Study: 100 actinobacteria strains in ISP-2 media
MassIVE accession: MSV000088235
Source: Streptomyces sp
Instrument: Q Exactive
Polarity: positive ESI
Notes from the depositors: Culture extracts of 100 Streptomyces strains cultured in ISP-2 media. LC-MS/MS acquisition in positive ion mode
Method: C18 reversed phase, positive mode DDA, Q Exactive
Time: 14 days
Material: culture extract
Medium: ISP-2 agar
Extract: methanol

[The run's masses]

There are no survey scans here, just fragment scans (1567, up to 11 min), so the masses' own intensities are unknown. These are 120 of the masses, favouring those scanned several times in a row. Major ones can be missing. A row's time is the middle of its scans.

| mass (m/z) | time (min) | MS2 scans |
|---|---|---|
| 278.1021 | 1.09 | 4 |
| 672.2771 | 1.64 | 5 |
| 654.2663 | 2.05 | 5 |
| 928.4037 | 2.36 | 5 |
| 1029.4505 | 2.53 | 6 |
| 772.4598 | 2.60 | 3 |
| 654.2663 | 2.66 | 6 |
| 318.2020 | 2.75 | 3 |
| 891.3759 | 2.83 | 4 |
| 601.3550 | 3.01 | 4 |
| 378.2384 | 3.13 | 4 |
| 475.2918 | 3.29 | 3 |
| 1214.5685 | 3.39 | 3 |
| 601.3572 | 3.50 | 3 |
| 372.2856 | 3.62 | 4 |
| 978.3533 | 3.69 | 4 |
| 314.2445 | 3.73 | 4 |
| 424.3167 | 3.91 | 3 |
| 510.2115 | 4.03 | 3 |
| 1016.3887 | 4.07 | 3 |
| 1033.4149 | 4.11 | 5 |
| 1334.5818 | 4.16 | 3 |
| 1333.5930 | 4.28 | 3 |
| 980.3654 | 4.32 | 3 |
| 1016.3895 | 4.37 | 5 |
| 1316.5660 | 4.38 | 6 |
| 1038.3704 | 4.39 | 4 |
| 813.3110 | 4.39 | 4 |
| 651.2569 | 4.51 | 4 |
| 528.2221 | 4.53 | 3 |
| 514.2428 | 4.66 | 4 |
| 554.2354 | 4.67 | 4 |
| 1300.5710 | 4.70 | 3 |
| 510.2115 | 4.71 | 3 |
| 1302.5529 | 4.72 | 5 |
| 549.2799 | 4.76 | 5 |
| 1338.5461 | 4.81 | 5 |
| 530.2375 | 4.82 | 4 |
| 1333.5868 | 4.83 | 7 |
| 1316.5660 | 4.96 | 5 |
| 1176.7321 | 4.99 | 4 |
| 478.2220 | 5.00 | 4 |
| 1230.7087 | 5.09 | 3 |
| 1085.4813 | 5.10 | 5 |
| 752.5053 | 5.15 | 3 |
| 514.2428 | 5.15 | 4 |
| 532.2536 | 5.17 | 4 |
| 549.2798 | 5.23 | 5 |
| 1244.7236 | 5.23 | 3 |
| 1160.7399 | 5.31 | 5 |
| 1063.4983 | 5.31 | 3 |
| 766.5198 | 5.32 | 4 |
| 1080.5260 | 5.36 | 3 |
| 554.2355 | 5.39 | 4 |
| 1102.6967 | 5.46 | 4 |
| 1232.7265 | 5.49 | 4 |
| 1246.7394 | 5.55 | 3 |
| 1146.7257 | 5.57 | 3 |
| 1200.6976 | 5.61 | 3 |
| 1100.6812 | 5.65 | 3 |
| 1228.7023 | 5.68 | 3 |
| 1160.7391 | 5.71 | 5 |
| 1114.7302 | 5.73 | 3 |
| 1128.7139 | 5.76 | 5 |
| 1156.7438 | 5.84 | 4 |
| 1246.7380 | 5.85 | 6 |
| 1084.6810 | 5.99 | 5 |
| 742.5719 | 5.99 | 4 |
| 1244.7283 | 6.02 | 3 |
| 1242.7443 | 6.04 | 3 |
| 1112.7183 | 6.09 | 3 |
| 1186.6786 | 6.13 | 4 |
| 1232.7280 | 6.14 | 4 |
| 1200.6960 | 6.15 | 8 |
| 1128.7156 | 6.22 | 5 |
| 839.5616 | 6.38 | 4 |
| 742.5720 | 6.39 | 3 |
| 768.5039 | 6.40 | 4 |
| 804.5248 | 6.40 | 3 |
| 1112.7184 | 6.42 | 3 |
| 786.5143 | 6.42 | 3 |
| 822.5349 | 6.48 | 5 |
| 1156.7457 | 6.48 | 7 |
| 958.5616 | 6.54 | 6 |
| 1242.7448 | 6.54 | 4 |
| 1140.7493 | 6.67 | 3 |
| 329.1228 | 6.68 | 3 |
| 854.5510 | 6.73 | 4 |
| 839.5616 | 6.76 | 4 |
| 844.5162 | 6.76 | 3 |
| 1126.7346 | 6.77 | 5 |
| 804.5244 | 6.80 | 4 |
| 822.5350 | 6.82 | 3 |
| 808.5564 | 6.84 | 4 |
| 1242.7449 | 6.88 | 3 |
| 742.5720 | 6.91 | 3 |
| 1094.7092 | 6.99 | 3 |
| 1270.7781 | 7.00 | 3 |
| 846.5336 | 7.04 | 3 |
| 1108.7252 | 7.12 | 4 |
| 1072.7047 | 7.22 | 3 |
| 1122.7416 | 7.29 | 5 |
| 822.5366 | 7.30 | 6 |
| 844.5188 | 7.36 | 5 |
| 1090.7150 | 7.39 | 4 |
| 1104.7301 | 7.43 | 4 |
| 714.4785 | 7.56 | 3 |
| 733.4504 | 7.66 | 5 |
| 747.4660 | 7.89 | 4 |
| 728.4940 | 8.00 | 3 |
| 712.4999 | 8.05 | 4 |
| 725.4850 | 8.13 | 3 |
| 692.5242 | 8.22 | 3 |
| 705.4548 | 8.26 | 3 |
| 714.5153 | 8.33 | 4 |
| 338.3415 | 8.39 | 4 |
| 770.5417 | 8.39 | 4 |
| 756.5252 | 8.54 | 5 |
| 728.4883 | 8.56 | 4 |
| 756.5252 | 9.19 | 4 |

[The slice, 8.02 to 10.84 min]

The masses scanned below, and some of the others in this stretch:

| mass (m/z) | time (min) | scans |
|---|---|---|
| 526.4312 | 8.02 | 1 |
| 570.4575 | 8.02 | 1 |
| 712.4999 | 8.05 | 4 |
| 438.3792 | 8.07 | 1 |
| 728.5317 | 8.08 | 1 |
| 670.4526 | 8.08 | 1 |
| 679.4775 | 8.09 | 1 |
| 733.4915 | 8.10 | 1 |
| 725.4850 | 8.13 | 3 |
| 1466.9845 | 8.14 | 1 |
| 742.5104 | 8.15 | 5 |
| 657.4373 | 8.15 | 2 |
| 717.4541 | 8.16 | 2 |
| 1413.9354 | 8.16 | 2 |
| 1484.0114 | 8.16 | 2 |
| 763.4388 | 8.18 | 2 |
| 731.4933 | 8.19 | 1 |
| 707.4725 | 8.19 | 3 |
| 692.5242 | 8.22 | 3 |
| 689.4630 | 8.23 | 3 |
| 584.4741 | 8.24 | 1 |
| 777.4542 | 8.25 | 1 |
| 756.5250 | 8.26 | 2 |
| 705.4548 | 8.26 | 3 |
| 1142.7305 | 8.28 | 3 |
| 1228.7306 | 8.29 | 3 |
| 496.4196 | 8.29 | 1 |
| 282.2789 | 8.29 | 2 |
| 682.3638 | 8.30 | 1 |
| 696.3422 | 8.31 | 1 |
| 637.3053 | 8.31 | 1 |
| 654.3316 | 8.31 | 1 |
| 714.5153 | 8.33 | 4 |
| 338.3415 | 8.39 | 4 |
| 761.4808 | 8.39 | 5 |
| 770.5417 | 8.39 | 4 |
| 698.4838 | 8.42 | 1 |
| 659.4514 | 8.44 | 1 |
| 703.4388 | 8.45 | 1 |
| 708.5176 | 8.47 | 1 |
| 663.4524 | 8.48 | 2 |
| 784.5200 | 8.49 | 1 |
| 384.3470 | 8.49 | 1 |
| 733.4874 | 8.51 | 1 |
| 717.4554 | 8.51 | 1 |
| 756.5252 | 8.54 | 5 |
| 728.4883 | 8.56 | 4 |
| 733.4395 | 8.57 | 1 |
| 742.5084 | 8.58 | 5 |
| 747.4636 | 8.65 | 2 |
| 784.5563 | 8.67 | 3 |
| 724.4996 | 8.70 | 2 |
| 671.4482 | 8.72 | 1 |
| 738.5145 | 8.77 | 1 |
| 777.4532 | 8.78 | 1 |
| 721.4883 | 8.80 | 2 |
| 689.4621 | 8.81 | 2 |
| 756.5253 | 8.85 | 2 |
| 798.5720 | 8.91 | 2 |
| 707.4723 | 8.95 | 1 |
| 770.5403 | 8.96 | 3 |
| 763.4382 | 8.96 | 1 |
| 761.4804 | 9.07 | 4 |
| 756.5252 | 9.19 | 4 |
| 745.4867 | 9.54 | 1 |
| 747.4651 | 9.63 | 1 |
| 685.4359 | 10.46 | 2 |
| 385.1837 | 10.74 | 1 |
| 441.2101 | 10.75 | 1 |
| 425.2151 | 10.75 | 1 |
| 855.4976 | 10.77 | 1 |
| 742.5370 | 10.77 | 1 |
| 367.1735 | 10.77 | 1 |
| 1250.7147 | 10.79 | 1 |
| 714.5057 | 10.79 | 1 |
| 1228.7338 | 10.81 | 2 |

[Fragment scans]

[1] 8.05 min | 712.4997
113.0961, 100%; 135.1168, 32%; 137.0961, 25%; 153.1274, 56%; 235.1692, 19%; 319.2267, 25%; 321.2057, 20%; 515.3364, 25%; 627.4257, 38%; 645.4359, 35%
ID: Ion C39H70NO10+, likely [M+NH4]+ of C39H66O10; structure open. A better scan would help confirm this. (p = 0.91).
Assigned peaks:
- m/z 113.0961 C7H13O+
- m/z 135.1168 C10H15+
- m/z 137.0961 C9H13O+
- m/z 153.1274 C10H17O+
- m/z 235.1692 C15H23O2+
- m/z 319.2267 C20H31O3+
- m/z 321.2057 C19H29O4+
- m/z 627.4257 C38H59O7+
- m/z 645.4359 C38H61O8+

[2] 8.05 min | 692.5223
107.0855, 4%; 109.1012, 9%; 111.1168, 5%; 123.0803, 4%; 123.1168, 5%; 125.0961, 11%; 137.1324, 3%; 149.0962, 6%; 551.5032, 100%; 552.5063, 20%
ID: Fragments are those of a phosphatidylethanolamine. Mass fits PE 32:0, C37H74NO8P, as [M+H]+.
Assigned peaks:
- m/z 107.0855 C8H11+
- m/z 109.1012 C8H13+
- m/z 111.1168 C8H15+
- m/z 123.0803 C8H11O+
- m/z 123.1168 C9H15+
- m/z 125.0961 C8H13O+
- m/z 149.0962 C10H13O+
- m/z 551.5032 C35H67O4+ loss of C2H8NO4P

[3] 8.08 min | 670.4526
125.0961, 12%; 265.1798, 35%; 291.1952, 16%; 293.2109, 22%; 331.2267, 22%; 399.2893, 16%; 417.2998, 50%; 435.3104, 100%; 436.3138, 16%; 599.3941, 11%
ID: Ion C36H64NO10+, likely [M+NH4]+ of C36H60O10; structure open. (p = 0.98).
Assigned peaks:
- m/z 125.0961 C8H13O+
- m/z 265.1798 C16H25O3+
- m/z 291.1952 C18H27O3+
- m/z 293.2109 C18H29O3+
- m/z 331.2267 C21H31O3+
- m/z 417.2998 C26H41O4+
- m/z 435.3104 C26H43O5+
- m/z 599.3941 C36H55O7+

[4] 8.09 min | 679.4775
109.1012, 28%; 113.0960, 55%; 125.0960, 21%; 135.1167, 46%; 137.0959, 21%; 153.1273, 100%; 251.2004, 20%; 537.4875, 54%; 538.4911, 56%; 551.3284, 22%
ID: By mass alone: 153.1273 C10H17O+, 137.0959 C9H13O+, 135.1167 C10H15+, 125.0960 C8H13O+, 113.0960 C7H13O+, 109.1012 C8H13+. No confident formula. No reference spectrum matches.

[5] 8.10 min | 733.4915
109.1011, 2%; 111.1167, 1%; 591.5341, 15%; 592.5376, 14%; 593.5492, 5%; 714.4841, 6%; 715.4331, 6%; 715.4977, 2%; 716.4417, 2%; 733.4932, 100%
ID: By mass alone: 111.1167 C8H15+, 109.1011 C8H13+. No confident formula. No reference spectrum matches.

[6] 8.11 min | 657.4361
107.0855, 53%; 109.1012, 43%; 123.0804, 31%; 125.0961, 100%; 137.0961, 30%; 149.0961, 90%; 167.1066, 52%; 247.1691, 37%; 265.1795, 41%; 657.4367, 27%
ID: The ion is C39H61O8+. (p = 0.90).
Assigned peaks:
- m/z 107.0855 C8H11+
- m/z 109.1012 C8H13+
- m/z 123.0804 C8H11O+
- m/z 125.0961 C8H13O+
- m/z 137.0961 C9H13O+
- m/z 149.0961 C10H13O+
- m/z 167.1066 C10H15O2+
- m/z 247.1691 C16H23O2+
- m/z 265.1795 C16H25O3+
- m/z 657.4367 C39H61O8+ precursor

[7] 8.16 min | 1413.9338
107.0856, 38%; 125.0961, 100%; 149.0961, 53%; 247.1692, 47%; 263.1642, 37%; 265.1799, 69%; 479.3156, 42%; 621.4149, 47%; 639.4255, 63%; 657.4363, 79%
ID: By mass alone: 149.0961 C10H13O+, 125.0961 C8H13O+, 107.0856 C8H11+. No confident formula. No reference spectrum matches.

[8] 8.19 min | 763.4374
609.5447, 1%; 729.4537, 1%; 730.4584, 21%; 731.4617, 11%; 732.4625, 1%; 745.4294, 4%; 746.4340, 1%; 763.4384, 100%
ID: Ion formula probably C40H68KO11+. This ion alone may not settle the call.

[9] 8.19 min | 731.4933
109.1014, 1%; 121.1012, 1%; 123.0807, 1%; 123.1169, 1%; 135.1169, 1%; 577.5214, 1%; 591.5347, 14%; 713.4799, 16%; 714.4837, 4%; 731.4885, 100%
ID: By mass alone: 123.1169 C9H15+, 123.0807 C8H11O+, 109.1014 C8H13+. Candidate ion formulas, none certain: C38H68N4NaO8+, score 0.10. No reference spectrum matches.

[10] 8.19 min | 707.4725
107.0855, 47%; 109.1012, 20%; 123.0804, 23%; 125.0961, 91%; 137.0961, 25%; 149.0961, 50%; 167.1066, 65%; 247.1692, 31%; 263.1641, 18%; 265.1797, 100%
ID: The ion is C40H67O10+. (p = 1.00).
Possible structures (probability):
- Nigericin, COC1CC(CC2CCC(C)C(C(C)C(=O)O)O2)OC2(OC(C)(C3CCC(C)(C4OC(C5OC(O)(CO)C(C)CC5C)CC4C)O3)CC2C)C1C as [M+H-H2O]+, p=0.20
- COC1CC(CC2CCC(C)C(C(C)C(=O)O)O2)OC2(OC(C)(C3CCC(C)(C4OC(C5OC(C=O)C(C)CC5C)CC4C)O3)CC2C)C1C as [M+H]+, p=0.08
- Abierixin, COC1CC(CC(O)CCC(C)C=C(C)C(=O)O)OC2(OC(C)(C3CCC(C)(C4OC(C5OC(O)(CO)C(C)CC5C)CC4C)O3)CC2C)C1C as [M+H-H2O]+, p=0.06
- something else, p=0.66
Assigned peaks:
- m/z 107.0855 C8H11+
- m/z 109.1012 C8H13+
- m/z 123.0804 C8H11O+
- m/z 125.0961 C8H13O+
- m/z 137.0961 C9H13O+
- m/z 149.0961 C10H13O+
- m/z 167.1066 C10H15O2+
- m/z 247.1692 C16H23O2+
- m/z 263.1641 C16H23O3+
- m/z 265.1797 C16H25O3+

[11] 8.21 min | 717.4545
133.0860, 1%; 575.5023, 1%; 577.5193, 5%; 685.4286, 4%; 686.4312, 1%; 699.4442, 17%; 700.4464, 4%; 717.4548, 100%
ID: Ion C39H66NaO10+, likely [M+Na]+ of C39H66O10; structure open. This ion alone may not settle the call. (p = 0.92).
Assigned peaks:
- m/z 685.4286 C38H62NaO9+ loss of CH4O
- m/z 699.4442 C39H64NaO9+ loss of H2O
- m/z 717.4548 C39H66NaO10+ precursor

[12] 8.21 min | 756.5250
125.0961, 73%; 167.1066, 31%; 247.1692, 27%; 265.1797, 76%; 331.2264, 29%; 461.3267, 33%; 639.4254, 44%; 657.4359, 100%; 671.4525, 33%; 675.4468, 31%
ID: [M+NH4]+ of C41H70O11; a weak lead is COCC1(O)OC(C2CC(C)C(C3(C)CCC(C4(C)CC(C)C5(OC(CC6CCC(C)C(C(C)C(=O)O)O6)CC(OC)C5C)O4)O3)O2)C(C)CC1C or something close to it. (p = 0.52).
Assigned peaks:
- m/z 125.0961 C8H13O+
- m/z 167.1066 C10H15O2+
- m/z 247.1692 C16H23O2+
- m/z 265.1797 C16H25O3+
- m/z 331.2264 C21H31O3+
- m/z 461.3267 C28H45O5+
- m/z 639.4254 C39H59O7+
- m/z 657.4359 C39H61O8+
- m/z 671.4525 C40H63O8+
- m/z 675.4468 C39H63O9+

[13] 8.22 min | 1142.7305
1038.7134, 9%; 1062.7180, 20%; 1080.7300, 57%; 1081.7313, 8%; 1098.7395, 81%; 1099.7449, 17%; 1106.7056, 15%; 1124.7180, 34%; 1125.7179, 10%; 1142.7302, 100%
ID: [M+H]+ of C59H103N3O18; a weak lead is Niphimycin, CNC(=N)NCCCC=CCCCC(C)CC(C)C1OC(=O)C(C)C(O)C=CC(C)C(O)CC(O)C(C)C(O)CCC(C)C(O)CC2(O)OC(CC(OC(=O)CC(=O)O)CC(O)CC(O)C(C)C(O)C=CC=CC1C)CC(O)C2O or something close to it. (p = 0.52). Class: Macrolides and analogues.
Possible structures for C59H103N3O18 [M+H]+ (probability):
- Niphimycin, CNC(=N)NCCCC=CCCCC(C)CC(C)C1OC(=O)C(C)C(O)C=CC(C)C(O)CC(O)C(C)C(O)CCC(C)C(O)CC2(O)OC(CC(OC(=O)CC(=O)O)CC(O)CC(O)C(C)C(O)C=CC=CC1C)CC(O)C2O, p=0.25
- Scopafungin, CC(CCCC=CCCCN(C)C(=N)N)CC(C)C1OC(=O)C(C)C(O)C=CC(C)C(O)C(C)C(O)C(C)C(O)CCCC(O)CC2(O)OC(CC(OC(=O)CC(=O)O)CC(O)CC(O)C(C)C(O)C=CC=CC1C)CC(O)C2O, p=0.21
- niphimycin C, CN=C(N)NCCCC=CCCCC(C)CC(C)C1OC(=O)C(C)C(O)C=CC(C)C(O)CC(O)C(C)C(O)CCC(C)C(O)CC2(O)OC(CC(O)CC(OC(=O)CC(=O)O)CC(O)C(C)C(O)C=CC=CC1C)CC(O)C2O, p=0.11
- something else, p=0.43
Assigned peaks:
- m/z 1062.7180 C58H100N3O14+ loss of CH4O4
- m/z 1080.7300 C58H102N3O15+ loss of CH2O3
- m/z 1098.7395 C58H104N3O16+ loss of CO2
- m/z 1106.7056 C59H100N3O16+ loss of 2 H2O
- m/z 1124.7180 C59H102N3O17+ loss of H2O
- m/z 1142.7302 C59H104N3O18+ precursor

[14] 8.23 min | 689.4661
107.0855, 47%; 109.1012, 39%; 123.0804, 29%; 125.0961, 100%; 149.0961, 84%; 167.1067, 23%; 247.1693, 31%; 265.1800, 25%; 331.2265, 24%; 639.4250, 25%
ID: By mass alone: 167.1067 C10H15O2+, 149.0961 C10H13O+, 125.0961 C8H13O+, 123.0804 C8H11O+, 109.1012 C8H13+, 107.0855 C8H11+. No confident formula. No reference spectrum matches.

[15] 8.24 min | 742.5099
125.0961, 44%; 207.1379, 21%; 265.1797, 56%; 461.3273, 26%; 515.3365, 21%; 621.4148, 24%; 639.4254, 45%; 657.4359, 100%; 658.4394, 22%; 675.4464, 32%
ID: Tentatively Nigericin, COC1CC(CC2CCC(C)C(C(C)C(=O)O)O2)OC2(OC(C)(C3CCC(C)(C4OC(C5OC(O)(CO)C(C)CC5C)CC4C)O3)CC2C)C1C (C40H68O11, [M+NH4]+). (p = 0.53).
Possible structures for C40H68O11 [M+NH4]+ (probability):
- Nigericin, COC1CC(CC2CCC(C)C(C(C)C(=O)O)O2)OC2(OC(C)(C3CCC(C)(C4OC(C5OC(O)(CO)C(C)CC5C)CC4C)O3)CC2C)C1C, p=0.53
- Abierixin, COC1CC(CC(O)CCC(C)C=C(C)C(=O)O)OC2(OC(C)(C3CCC(C)(C4OC(C5OC(O)(CO)C(C)CC5C)CC4C)O3)CC2C)C1C, p=0.14
- something else, p=0.33
Assigned peaks:
- m/z 125.0961 C8H13O+
- m/z 207.1379 C13H19O2+
- m/z 265.1797 C16H25O3+
- m/z 461.3273 C28H45O5+
- m/z 639.4254 C39H59O7+
- m/z 657.4359 C39H61O8+
- m/z 675.4464 C39H63O9+

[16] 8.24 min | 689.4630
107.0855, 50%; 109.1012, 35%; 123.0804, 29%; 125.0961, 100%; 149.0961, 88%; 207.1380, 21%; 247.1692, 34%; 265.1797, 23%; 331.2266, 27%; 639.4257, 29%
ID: Ion formula probably C40H65O9+. (p = 0.88).
Possible structures (probability):
- Nigericin, COC1CC(CC2CCC(C)C(C(C)C(=O)O)O2)OC2(OC(C)(C3CCC(C)(C4OC(C5OC(O)(CO)C(C)CC5C)CC4C)O3)CC2C)C1C as [M+H-2H2O]+, p=0.20
- COC1CC(CC2CCC(C)C(C(C)C(=O)O)O2)OC2(OC(C)(C3CCC(C)(C4OC(C5OC(C=O)C(C)CC5C)CC4C)O3)CC2C)C1C as [M+H-H2O]+, p=0.07
- Abierixin, COC1CC(CC(O)CCC(C)C=C(C)C(=O)O)OC2(OC(C)(C3CCC(C)(C4OC(C5OC(O)(CO)C(C)CC5C)CC4C)O3)CC2C)C1C as [M+H-2H2O]+, p=0.06
- something else, p=0.67
Assigned peaks:
- m/z 107.0855 C8H11+
- m/z 109.1012 C8H13+
- m/z 123.0804 C8H11O+
- m/z 125.0961 C8H13O+
- m/z 149.0961 C10H13O+
- m/z 207.1380 C13H19O2+
- m/z 247.1692 C16H23O2+
- m/z 265.1797 C16H25O3+
- m/z 331.2266 C21H31O3+
- m/z 639.4257 C39H59O7+

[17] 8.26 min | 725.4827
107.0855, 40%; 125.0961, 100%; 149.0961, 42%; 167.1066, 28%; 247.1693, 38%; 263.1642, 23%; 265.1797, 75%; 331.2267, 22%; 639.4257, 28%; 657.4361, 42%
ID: [M+H]+ of C40H68O11; a weak lead is Nigericin, COC1CC(CC2CCC(C)C(C(C)C(=O)O)O2)OC2(OC(C)(C3CCC(C)(C4OC(C5OC(O)(CO)C(C)CC5C)CC4C)O3)CC2C)C1C or something close to it. (p = 0.69).
Possible structures for C40H68O11 [M+H]+ (probability):
- Nigericin, COC1CC(CC2CCC(C)C(C(C)C(=O)O)O2)OC2(OC(C)(C3CCC(C)(C4OC(C5OC(O)(CO)C(C)CC5C)CC4C)O3)CC2C)C1C, p=0.19
- Abierixin, COC1CC(CC(O)CCC(C)C=C(C)C(=O)O)OC2(OC(C)(C3CCC(C)(C4OC(C5OC(O)(CO)C(C)CC5C)CC4C)O3)CC2C)C1C, p=0.13
- CC1CC(C)C(O)(CO)OC1C1CC(C)C(C2(C)CCC(C3(C)CC(C)C4(OC(CC5CCC(C)C(C(C)C(=O)O)O5)CC(CO)C4C)O3)O2)O1, p=0.04
- something else, p=0.64
Assigned peaks:
- m/z 107.0855 C8H11+
- m/z 125.0961 C8H13O+
- m/z 149.0961 C10H13O+
- m/z 167.1066 C10H15O2+
- m/z 247.1693 C16H23O2+
- m/z 263.1642 C16H23O3+
- m/z 265.1797 C16H25O3+
- m/z 331.2267 C21H31O3+
- m/z 639.4257 C39H59O7+
- m/z 657.4361 C39H61O8+

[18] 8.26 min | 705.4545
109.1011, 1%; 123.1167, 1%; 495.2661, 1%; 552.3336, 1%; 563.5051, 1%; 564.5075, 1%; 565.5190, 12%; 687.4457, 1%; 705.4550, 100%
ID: Ion formula probably C38H66NaO10+. This ion alone may not settle the call.

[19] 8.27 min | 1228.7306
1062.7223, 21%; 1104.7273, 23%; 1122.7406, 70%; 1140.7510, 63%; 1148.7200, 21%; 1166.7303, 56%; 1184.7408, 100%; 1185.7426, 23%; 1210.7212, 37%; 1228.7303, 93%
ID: Ion C62H106N3O21+, likely [M+H]+ of C62H105N3O21; structure open. (p = 0.90). Class: Carboxylic acids and derivatives.
Possible structures for C62H105N3O21 [M+H]+ (probability):
- 19-O-malonylniphimycin, CNC(=N)NCCCC=CCCCC(C)CC(C)C1OC(=O)C(C)C(O)C=CC(C)C(O)CC(O)C(C)C(O)CCC(C)C(O)CC2(O)OC(CC(OC(=O)CC(=O)O)CC(O)CC(O)C(C)C(O)C=CC=CC1C)CC(OC(=O)CC(=O)O)C2O, p=0.16
- Niphimycin D, CN=C(N)NCCCC=CCCCC(C)CC(C)C1OC(=O)C(C)C(O)C=CC(C)C(O)CC(O)C(C)C(O)CCC(C)C(O)CC2(O)OC(CC(O)CC(OC(=O)CC(=O)O)CC(O)C(C)C(O)C=CC=CC1C)CC(OC(=O)CC(=O)O)C2O, p=0.09
- Niphimycin E, CNC(=N)NCCCC=CCCCC(C)CC(C)C1OC(=O)C(C)C(O)C=CC(C)C(O)CC(O)C(C)C(O)CCC(C)C(OC(=O)CC(=O)O)CC2(O)OC(CC(OC(=O)CC(=O)O)CC(O)CC(O)C(C)C(O)C=CC=CC1C)CC(O)C2O, p=0.04
- CNC(=N)NCCCC=CCCCC(C)CC(C)C1OC(=O)C(C)C(O)C=CC(C)C(O)CC(O)C(C)C(O)CCC(C)C(O)CC2(O)OC(CC(OC(=O)CC(=O)O)CC(O)CC(O)C(C)C(O)C=CC=CC1C)CC(O)C2OC(=O)CC(=O)O, p=0.03
- something else, p=0.68
Assigned peaks:
- m/z 1122.7406 C60H104N3O16+ loss of C2H2O5
- m/z 1140.7510 C60H106N3O17+ loss of C2O4
- m/z 1148.7200 C61H102N3O17+ loss of CH4O4
- m/z 1166.7303 C61H104N3O18+ loss of CH2O3
- m/z 1184.7408 C61H106N3O19+ loss of CO2
- m/z 1210.7212 C62H104N3O20+ loss of H2O
- m/z 1228.7303 C62H106N3O21+ precursor

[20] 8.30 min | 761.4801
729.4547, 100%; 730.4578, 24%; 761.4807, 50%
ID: Ion C41H70NaO11+, likely [M+Na]+ of C41H70O11; structure open. (p = 0.99).
Possible structures for C41H70O11 [M+Na]+ (probability):
- COC1CC(CC2CCC(C)C(C(C)C(=O)O)O2)OC2(OC(C)(C3CCC(C)(C4OC(C5OC(CO)(OC)C(C)CC5C)CC4C)O3)CC2C)C1C, p=0.06
- COC1CC(CC(O)CCC(C)C=C(C)C(=O)O)OC2(OC(C)(C3CCC(C)(C4OC(C5OC(OC)(OC)C(C)CC5C)CC4C)O3)CC2C)C1C, p=0.04
- COC(=O)C(C)C1OC(CC2CC(OC)C(C)C3(O2)OC(C)(C2CCC(C)(C4OC(C5OC(O)(CO)C(C)CC5C)CC4C)O2)CC3C)CCC1C (in silico), p=0.03
- something else, p=0.87
Assigned peaks:
- m/z 729.4547 C40H66NaO10+ loss of CH4O
- m/z 761.4807 C41H70NaO11+ precursor

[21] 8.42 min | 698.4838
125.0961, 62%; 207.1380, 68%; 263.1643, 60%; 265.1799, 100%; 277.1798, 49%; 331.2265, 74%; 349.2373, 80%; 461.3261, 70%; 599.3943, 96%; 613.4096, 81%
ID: Ion C38H68NO10+, likely [M+NH4]+ of C38H64O10; structure open. (p = 0.94).
Assigned peaks:
- m/z 125.0961 C8H13O+
- m/z 207.1380 C13H19O2+
- m/z 263.1643 C16H23O3+
- m/z 265.1799 C16H25O3+
- m/z 277.1798 C17H25O3+
- m/z 331.2265 C21H31O3+
- m/z 349.2373 C21H33O4+
- m/z 461.3261 C28H45O5+
- m/z 599.3943 C36H55O7+
- m/z 613.4096 C37H57O7+

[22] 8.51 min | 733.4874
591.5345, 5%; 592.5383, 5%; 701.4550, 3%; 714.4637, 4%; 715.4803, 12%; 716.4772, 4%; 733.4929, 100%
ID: Ion formula probably C42H69O10+.

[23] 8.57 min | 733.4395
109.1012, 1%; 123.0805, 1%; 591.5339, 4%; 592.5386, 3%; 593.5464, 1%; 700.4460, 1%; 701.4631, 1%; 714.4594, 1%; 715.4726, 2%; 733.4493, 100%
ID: By mass alone: 123.0805 C8H11O+, 109.1012 C8H13+. No confident formula. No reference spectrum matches.

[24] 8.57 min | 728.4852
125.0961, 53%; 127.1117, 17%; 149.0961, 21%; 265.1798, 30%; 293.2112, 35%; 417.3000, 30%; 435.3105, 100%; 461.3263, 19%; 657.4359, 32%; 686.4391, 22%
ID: A weak lead: PE 32:1;O, C37H72NO9P, [M+Na]+. A better scan would help confirm this. (p = 0.63).
Assigned peaks:
- m/z 125.0961 C8H13O+
- m/z 127.1117 C8H15O+
- m/z 149.0961 C10H13O+
- m/z 265.1798 C16H25O3+
- m/z 293.2112 C18H29O3+
- m/z 435.3105 C26H43O5+

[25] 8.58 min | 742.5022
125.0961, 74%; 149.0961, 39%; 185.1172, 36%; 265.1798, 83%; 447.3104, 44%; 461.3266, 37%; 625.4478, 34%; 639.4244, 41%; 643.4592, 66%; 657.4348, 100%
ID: By mass alone: 149.0961 C10H13O+, 125.0961 C8H13O+. No confident formula. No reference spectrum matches.

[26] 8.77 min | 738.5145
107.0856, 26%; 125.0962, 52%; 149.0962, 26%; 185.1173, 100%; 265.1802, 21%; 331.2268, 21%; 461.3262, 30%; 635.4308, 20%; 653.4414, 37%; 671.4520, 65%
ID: Ion C41H72NO10+, likely [M+NH4]+ of C41H68O10; structure open. (p = 0.80).
Assigned peaks:
- m/z 107.0856 C8H11+
- m/z 125.0962 C8H13O+
- m/z 149.0962 C10H13O+
- m/z 185.1173 C10H17O3+
- m/z 265.1802 C16H25O3+
- m/z 331.2268 C21H31O3+
- m/z 461.3262 C28H45O5+
- m/z 635.4308 C40H59O6+
- m/z 653.4414 C40H61O7+
- m/z 671.4520 C40H63O8+

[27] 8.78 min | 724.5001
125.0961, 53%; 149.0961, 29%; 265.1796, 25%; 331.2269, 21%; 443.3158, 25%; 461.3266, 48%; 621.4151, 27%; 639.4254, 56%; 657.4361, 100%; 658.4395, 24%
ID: [M+NH4]+ of C40H66O10; a weak lead is COC1CC(CC2CCC(C)C(C(C)C(=O)O)O2)OC2(OC(C)(C3CCC(C)(C4OC(C5OC(C=O)C(C)CC5C)CC4C)O3)CC2C)C1C or something close to it. (p = 0.51).
Possible structures for C40H66O10 [M+NH4]+ (probability):
- COC1CC(CC2CCC(C)C(C(C)C(=O)O)O2)OC2(OC(C)(C3CCC(C)(C4OC(C5OC(C=O)C(C)CC5C)CC4C)O3)CC2C)C1C, p=0.26
- something else, p=0.74
Assigned peaks:
- m/z 125.0961 C8H13O+
- m/z 149.0961 C10H13O+
- m/z 265.1796 C16H25O3+
- m/z 331.2269 C21H31O3+
- m/z 443.3158 C28H43O4+
- m/z 461.3266 C28H45O5+
- m/z 621.4151 C39H57O6+
- m/z 639.4254 C39H59O7+
- m/z 657.4361 C39H61O8+

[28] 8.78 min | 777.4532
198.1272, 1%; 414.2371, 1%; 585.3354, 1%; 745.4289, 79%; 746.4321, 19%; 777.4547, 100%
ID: [M+K]+ of C41H70O11; a weak lead is COCC1(O)OC(C2CC(C)C(C3(C)CCC(C4(C)CC(C)C5(OC(CC6CCC(C)C(C(C)C(=O)O)O6)CC(OC)C5C)O4)O3)O2)C(C)CC1C or something close to it. This ion alone may not settle the call. (p = 0.50).
Assigned peaks:
- m/z 745.4289 C40H66KO10+ loss of CH4O
- m/z 777.4547 C41H70KO11+ precursor

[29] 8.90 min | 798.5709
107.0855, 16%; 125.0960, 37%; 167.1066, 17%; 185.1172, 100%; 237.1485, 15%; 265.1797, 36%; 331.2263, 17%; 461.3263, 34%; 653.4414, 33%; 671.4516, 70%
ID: [M+NH4]+ of C44H76O11; a weak lead is COC1CC(CC2CCC(C)C(C(C)COC(=O)C(C)C)O2)OC2(OC(C)(C3CCC(C)(C4OC(C5OC(O)(CO)C(C)CC5C)CC4C)O3)CC2C)C1C or something close to it. (p = 0.52).
Assigned peaks:
- m/z 107.0855 C8H11+
- m/z 125.0960 C8H13O+
- m/z 167.1066 C10H15O2+
- m/z 185.1172 C10H17O3+
- m/z 237.1485 C14H21O3+
- m/z 265.1797 C16H25O3+
- m/z 331.2263 C21H31O3+
- m/z 461.3263 C28H45O5+

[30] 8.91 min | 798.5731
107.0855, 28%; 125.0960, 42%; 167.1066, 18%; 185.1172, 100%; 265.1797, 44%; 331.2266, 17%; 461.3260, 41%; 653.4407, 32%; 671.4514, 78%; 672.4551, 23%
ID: [M+NH4]+ of C44H76O11; a weak lead is COC1CC(CC2CCC(C)C(C(C)COC(=O)C(C)C)O2)OC2(OC(C)(C3CCC(C)(C4OC(C5OC(O)(CO)C(C)CC5C)CC4C)O3)CC2C)C1C or something close to it. (p = 0.52).
Assigned peaks:
- m/z 107.0855 C8H11+
- m/z 125.0960 C8H13O+
- m/z 167.1066 C10H15O2+
- m/z 185.1172 C10H17O3+
- m/z 265.1797 C16H25O3+
- m/z 331.2266 C21H31O3+
- m/z 461.3260 C28H45O5+

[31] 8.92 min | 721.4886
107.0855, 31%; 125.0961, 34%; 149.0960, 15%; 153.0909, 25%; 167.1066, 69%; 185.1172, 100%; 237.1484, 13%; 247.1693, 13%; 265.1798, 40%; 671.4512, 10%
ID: Comes out with scan 26, and together they fit one molecule, C41H68O10, as [M+NH4]+ there and [M+H]+ here. That would make the ion C41H69O10+.
Possible structures for C41H68O10 [M+H]+ (probability):
- COC(=O)C(C)C1OC(CC2CC(OC)C(C)C3(O2)OC(C)(C2CCC(C)(C4OC(C5OC(C=O)C(C)CC5C)CC4C)O2)CC3C)CCC1C (in silico), p=0.10
- something else, p=0.90
Assigned peaks:
- m/z 107.0855 C8H11+
- m/z 125.0961 C8H13O+
- m/z 149.0960 C10H13O+
- m/z 153.0909 C9H13O2+
- m/z 167.1066 C10H15O2+
- m/z 185.1172 C10H17O3+
- m/z 237.1484 C14H21O3+
- m/z 247.1693 C16H23O2+
- m/z 265.1798 C16H25O3+
- m/z 671.4512 C40H63O8+

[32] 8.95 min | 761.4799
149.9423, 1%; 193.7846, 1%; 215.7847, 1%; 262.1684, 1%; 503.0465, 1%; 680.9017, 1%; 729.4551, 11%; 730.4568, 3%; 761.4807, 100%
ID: Ion formula probably C41H70NaO11+. (p = 0.52).
Possible structures for C41H70O11 [M+Na]+ (probability):
- COC1CC(CC2CCC(C)C(C(C)C(=O)O)O2)OC2(OC(C)(C3CCC(C)(C4OC(C5OC(CO)(OC)C(C)CC5C)CC4C)O3)CC2C)C1C, p=0.05
- COC(=O)C(C)C1OC(CC2CC(OC)C(C)C3(O2)OC(C)(C(O)=CCC(C)C(O)=C(C)CCC2OC(O)(CO)C(C)CC2C)CC3C)CCC1C (in silico), p=0.05
- something else, p=0.90
Assigned peaks:
- m/z 729.4551 C40H66NaO10+ loss of CH4O
- m/z 761.4807 C41H70NaO11+ precursor

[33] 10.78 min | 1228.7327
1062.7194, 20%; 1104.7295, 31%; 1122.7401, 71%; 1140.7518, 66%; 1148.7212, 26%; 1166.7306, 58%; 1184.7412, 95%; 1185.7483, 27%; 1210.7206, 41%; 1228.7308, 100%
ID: Ion C62H106N3O21+, likely [M+H]+ of C62H105N3O21; structure open. (p = 0.90). Class: Carboxylic acids and derivatives.
Possible structures for C62H105N3O21 [M+H]+ (probability):
- 19-O-malonylniphimycin, CNC(=N)NCCCC=CCCCC(C)CC(C)C1OC(=O)C(C)C(O)C=CC(C)C(O)CC(O)C(C)C(O)CCC(C)C(O)CC2(O)OC(CC(OC(=O)CC(=O)O)CC(O)CC(O)C(C)C(O)C=CC=CC1C)CC(OC(=O)CC(=O)O)C2O, p=0.16
- Niphimycin D, CN=C(N)NCCCC=CCCCC(C)CC(C)C1OC(=O)C(C)C(O)C=CC(C)C(O)CC(O)C(C)C(O)CCC(C)C(O)CC2(O)OC(CC(O)CC(OC(=O)CC(=O)O)CC(O)C(C)C(O)C=CC=CC1C)CC(OC(=O)CC(=O)O)C2O, p=0.09
- Niphimycin E, CNC(=N)NCCCC=CCCCC(C)CC(C)C1OC(=O)C(C)C(O)C=CC(C)C(O)CC(O)C(C)C(O)CCC(C)C(OC(=O)CC(=O)O)CC2(O)OC(CC(OC(=O)CC(=O)O)CC(O)CC(O)C(C)C(O)C=CC=CC1C)CC(O)C2O, p=0.04
- CNC(=N)NCCCC=CCCCC(C)CC(C)C1OC(=O)C(C)C(O)C=CC(C)C(O)CC(O)C(C)C(O)CCC(C)C(O)CC2(O)OC(CC(OC(=O)CC(=O)O)CC(O)CC(O)C(C)C(O)C=CC=CC1C)CC(O)C2OC(=O)CC(=O)O, p=0.03
- something else, p=0.68
Assigned peaks:
- m/z 1062.7194 C58H100N3O14+ loss of C4H6O7
- m/z 1104.7295 C60H102N3O15+ loss of C2H4O6
- m/z 1122.7401 C60H104N3O16+ loss of C2H2O5
- m/z 1140.7518 C60H106N3O17+ loss of C2O4
- m/z 1148.7212 C61H102N3O17+ loss of CH4O4
- m/z 1166.7306 C61H104N3O18+ loss of CH2O3
- m/z 1184.7412 C61H106N3O19+ loss of CO2
- m/z 1210.7206 C62H104N3O20+ loss of H2O
- m/z 1228.7308 C62H106N3O21+ precursor

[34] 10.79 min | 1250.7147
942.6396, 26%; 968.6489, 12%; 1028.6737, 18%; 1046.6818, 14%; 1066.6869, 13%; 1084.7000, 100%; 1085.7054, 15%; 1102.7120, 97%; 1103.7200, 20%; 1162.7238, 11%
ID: Ion formula probably C62H105N3NaO21+. (p = 0.63).
Assigned peaks:
- m/z 1162.7238 C61H105NNaO18+ loss of CN2O3

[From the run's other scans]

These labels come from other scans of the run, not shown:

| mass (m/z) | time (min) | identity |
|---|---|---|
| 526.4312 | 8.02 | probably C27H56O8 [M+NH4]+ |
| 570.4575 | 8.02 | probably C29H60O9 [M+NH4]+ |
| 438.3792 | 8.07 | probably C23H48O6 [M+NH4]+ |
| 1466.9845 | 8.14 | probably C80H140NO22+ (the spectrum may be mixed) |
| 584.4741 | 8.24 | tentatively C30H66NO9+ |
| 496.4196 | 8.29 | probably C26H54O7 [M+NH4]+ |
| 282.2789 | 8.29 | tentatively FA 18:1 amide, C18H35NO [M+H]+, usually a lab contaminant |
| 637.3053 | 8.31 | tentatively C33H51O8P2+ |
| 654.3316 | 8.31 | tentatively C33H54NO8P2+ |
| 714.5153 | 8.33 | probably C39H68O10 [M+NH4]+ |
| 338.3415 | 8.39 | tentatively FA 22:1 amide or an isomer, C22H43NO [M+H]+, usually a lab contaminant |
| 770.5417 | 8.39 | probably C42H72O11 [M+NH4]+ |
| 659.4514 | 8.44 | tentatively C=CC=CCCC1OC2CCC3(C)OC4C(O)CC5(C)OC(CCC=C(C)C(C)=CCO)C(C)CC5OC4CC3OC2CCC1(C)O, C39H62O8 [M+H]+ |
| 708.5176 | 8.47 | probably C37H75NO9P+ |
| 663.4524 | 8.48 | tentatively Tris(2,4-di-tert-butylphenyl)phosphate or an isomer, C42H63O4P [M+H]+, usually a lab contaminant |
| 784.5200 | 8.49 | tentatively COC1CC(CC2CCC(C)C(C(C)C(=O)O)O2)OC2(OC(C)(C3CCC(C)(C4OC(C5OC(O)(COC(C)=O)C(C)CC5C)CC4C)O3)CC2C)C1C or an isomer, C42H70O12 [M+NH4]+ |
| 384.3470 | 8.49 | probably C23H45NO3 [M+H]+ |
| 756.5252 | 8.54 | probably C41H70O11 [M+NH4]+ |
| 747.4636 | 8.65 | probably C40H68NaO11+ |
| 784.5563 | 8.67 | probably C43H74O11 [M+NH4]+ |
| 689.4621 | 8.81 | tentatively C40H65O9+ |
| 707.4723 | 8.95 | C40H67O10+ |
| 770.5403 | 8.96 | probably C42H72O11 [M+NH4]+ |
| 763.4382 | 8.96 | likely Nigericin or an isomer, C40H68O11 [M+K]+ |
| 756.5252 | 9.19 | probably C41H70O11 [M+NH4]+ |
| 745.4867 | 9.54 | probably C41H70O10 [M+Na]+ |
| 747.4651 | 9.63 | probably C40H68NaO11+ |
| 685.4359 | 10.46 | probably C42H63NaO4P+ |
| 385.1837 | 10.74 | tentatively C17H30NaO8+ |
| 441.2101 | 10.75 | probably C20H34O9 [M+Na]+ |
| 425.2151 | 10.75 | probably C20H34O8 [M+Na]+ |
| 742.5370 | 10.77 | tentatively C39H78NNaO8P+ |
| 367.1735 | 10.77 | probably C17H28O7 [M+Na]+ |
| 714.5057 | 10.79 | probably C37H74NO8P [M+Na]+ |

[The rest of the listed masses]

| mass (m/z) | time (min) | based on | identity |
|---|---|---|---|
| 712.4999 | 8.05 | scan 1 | probably C39H66O10 [M+NH4]+ |
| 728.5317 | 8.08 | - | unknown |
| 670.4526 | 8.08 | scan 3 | probably C36H60O10 [M+NH4]+ |
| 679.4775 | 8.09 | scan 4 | unknown |
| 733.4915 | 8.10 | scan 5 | unknown |
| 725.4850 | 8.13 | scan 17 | tentatively Nigericin or an isomer, C40H68O11 [M+H]+ |
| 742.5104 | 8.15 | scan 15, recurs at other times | tentatively Nigericin, C40H68O11 [M+NH4]+ (perhaps background, or a peak's tail) |
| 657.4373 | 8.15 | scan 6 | C39H61O8+ |
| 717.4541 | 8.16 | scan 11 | probably C39H66O10 [M+Na]+ |
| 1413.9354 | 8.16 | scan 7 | unknown |
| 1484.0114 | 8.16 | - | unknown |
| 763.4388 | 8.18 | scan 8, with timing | probably [M+K]+ of the molecule that gives 725.4850 (tentatively Nigericin or an isomer) |
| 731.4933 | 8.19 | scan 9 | unknown |
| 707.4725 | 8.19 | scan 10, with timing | probably [M+H-H2O]+ of the molecule that gives 725.4850 (tentatively Nigericin or an isomer) |
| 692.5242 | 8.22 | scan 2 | PE 32:0, C37H74NO8P [M+H]+ |
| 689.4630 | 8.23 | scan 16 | tentatively C40H65O9+ |
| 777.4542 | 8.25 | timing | probably [M+K]+ of the molecule that gives 756.5250 (C41H70O11) |
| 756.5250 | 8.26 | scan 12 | tentatively COCC1(O)OC(C2CC(C)C(C3(C)CCC(C4(C)CC(C)C5(OC(CC6CCC(C)C(C(C)C(=O)O)O6)CC(OC)C5C)O4)O3)O2)C(C)CC1C or an isomer, C41H70O11 [M+NH4]+ |
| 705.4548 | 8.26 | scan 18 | tentatively C38H66NaO10+ |
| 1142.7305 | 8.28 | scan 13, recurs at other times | tentatively Niphimycin or an isomer, C59H103N3O18 [M+H]+ (perhaps background, or a peak's tail) |
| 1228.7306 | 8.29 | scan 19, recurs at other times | probably C62H105N3O21 [M+H]+ (perhaps background, or a peak's tail) |
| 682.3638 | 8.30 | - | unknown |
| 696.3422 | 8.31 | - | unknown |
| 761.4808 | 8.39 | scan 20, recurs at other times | probably C41H70O11 [M+Na]+ (perhaps background, or a peak's tail) |
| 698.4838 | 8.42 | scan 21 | probably C38H64O10 [M+NH4]+ |
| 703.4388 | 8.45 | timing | probably [M+Na]+ of the molecule that gives 698.4838 (C38H64O10) |
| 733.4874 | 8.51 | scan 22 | tentatively C42H69O10+ |
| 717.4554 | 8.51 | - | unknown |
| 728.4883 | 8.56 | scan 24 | tentatively PE 32:1;O, C37H72NO9P [M+Na]+ |
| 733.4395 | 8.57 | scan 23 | unknown |
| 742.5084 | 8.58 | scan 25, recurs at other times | unknown (perhaps background, or a peak's tail) |
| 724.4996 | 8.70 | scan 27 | tentatively COC1CC(CC2CCC(C)C(C(C)C(=O)O)O2)OC2(OC(C)(C3CCC(C)(C4OC(C5OC(C=O)C(C)CC5C)CC4C)O3)CC2C)C1C or an isomer, C40H66O10 [M+NH4]+ |
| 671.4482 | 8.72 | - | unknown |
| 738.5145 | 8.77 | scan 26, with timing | probably [M+NH4]+ of the molecule that gives 721.4883 (C41H68O10) |
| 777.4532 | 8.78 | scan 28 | tentatively COCC1(O)OC(C2CC(C)C(C3(C)CCC(C4(C)CC(C)C5(OC(CC6CCC(C)C(C(C)C(=O)O)O6)CC(OC)C5C)O4)O3)O2)C(C)CC1C or an isomer, C41H70O11 [M+K]+ |
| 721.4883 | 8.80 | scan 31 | probably C41H68O10 [M+H]+ |
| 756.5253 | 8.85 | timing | probably [M+NH4]+ of the molecule that gives 777.4532 (C41H70O11) |
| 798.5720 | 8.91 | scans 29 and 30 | tentatively COC1CC(CC2CCC(C)C(C(C)COC(=O)C(C)C)O2)OC2(OC(C)(C3CCC(C)(C4OC(C5OC(O)(CO)C(C)CC5C)CC4C)O3)CC2C)C1C or an isomer, C44H76O11 [M+NH4]+ |
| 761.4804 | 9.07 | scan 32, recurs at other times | tentatively C41H70NaO11+ (perhaps background, or a peak's tail) |
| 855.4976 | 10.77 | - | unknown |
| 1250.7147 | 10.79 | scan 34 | tentatively C62H105N3NaO21+ |
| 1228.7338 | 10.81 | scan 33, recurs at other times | probably C62H105N3O21 [M+H]+ (perhaps background, or a peak's tail) |

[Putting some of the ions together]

- At 8.13 min, 3 masses probably come from one molecule, tentatively Nigericin or an isomer (C40H68O11): 725.4850 [M+H]+, 763.4388 [M+K]+ and 707.4725 [M+H-H2O]+.
- At 8.26 min, 2 masses probably come from one molecule, tentatively COCC1(O)OC(C2CC(C)C(C3(C)CCC(C4(C)CC(C)C5(OC(CC6CCC(C)C(C(C)C(=O)O)O6)CC(OC)C5C)O4)O3)O2)C(C)CC1C or an isomer (C41H70O11): 756.5250 [M+NH4]+ and 777.4542 [M+K]+.
- At 8.42 min, 2 masses probably come from one molecule, C38H64O10: 698.4838 [M+NH4]+ and 703.4388 [M+Na]+.
- At 8.78 min, 2 masses probably come from one molecule, tentatively COCC1(O)OC(C2CC(C)C(C3(C)CCC(C4(C)CC(C)C5(OC(CC6CCC(C)C(C(C)C(=O)O)O6)CC(OC)C5C)O4)O3)O2)C(C)CC1C or an isomer (C41H70O11): 777.4532 [M+K]+ and 756.5253 [M+NH4]+.
- At 8.80 min, 2 masses probably come from one molecule, C41H68O10: 721.4883 [M+H]+ and 738.5145 [M+NH4]+.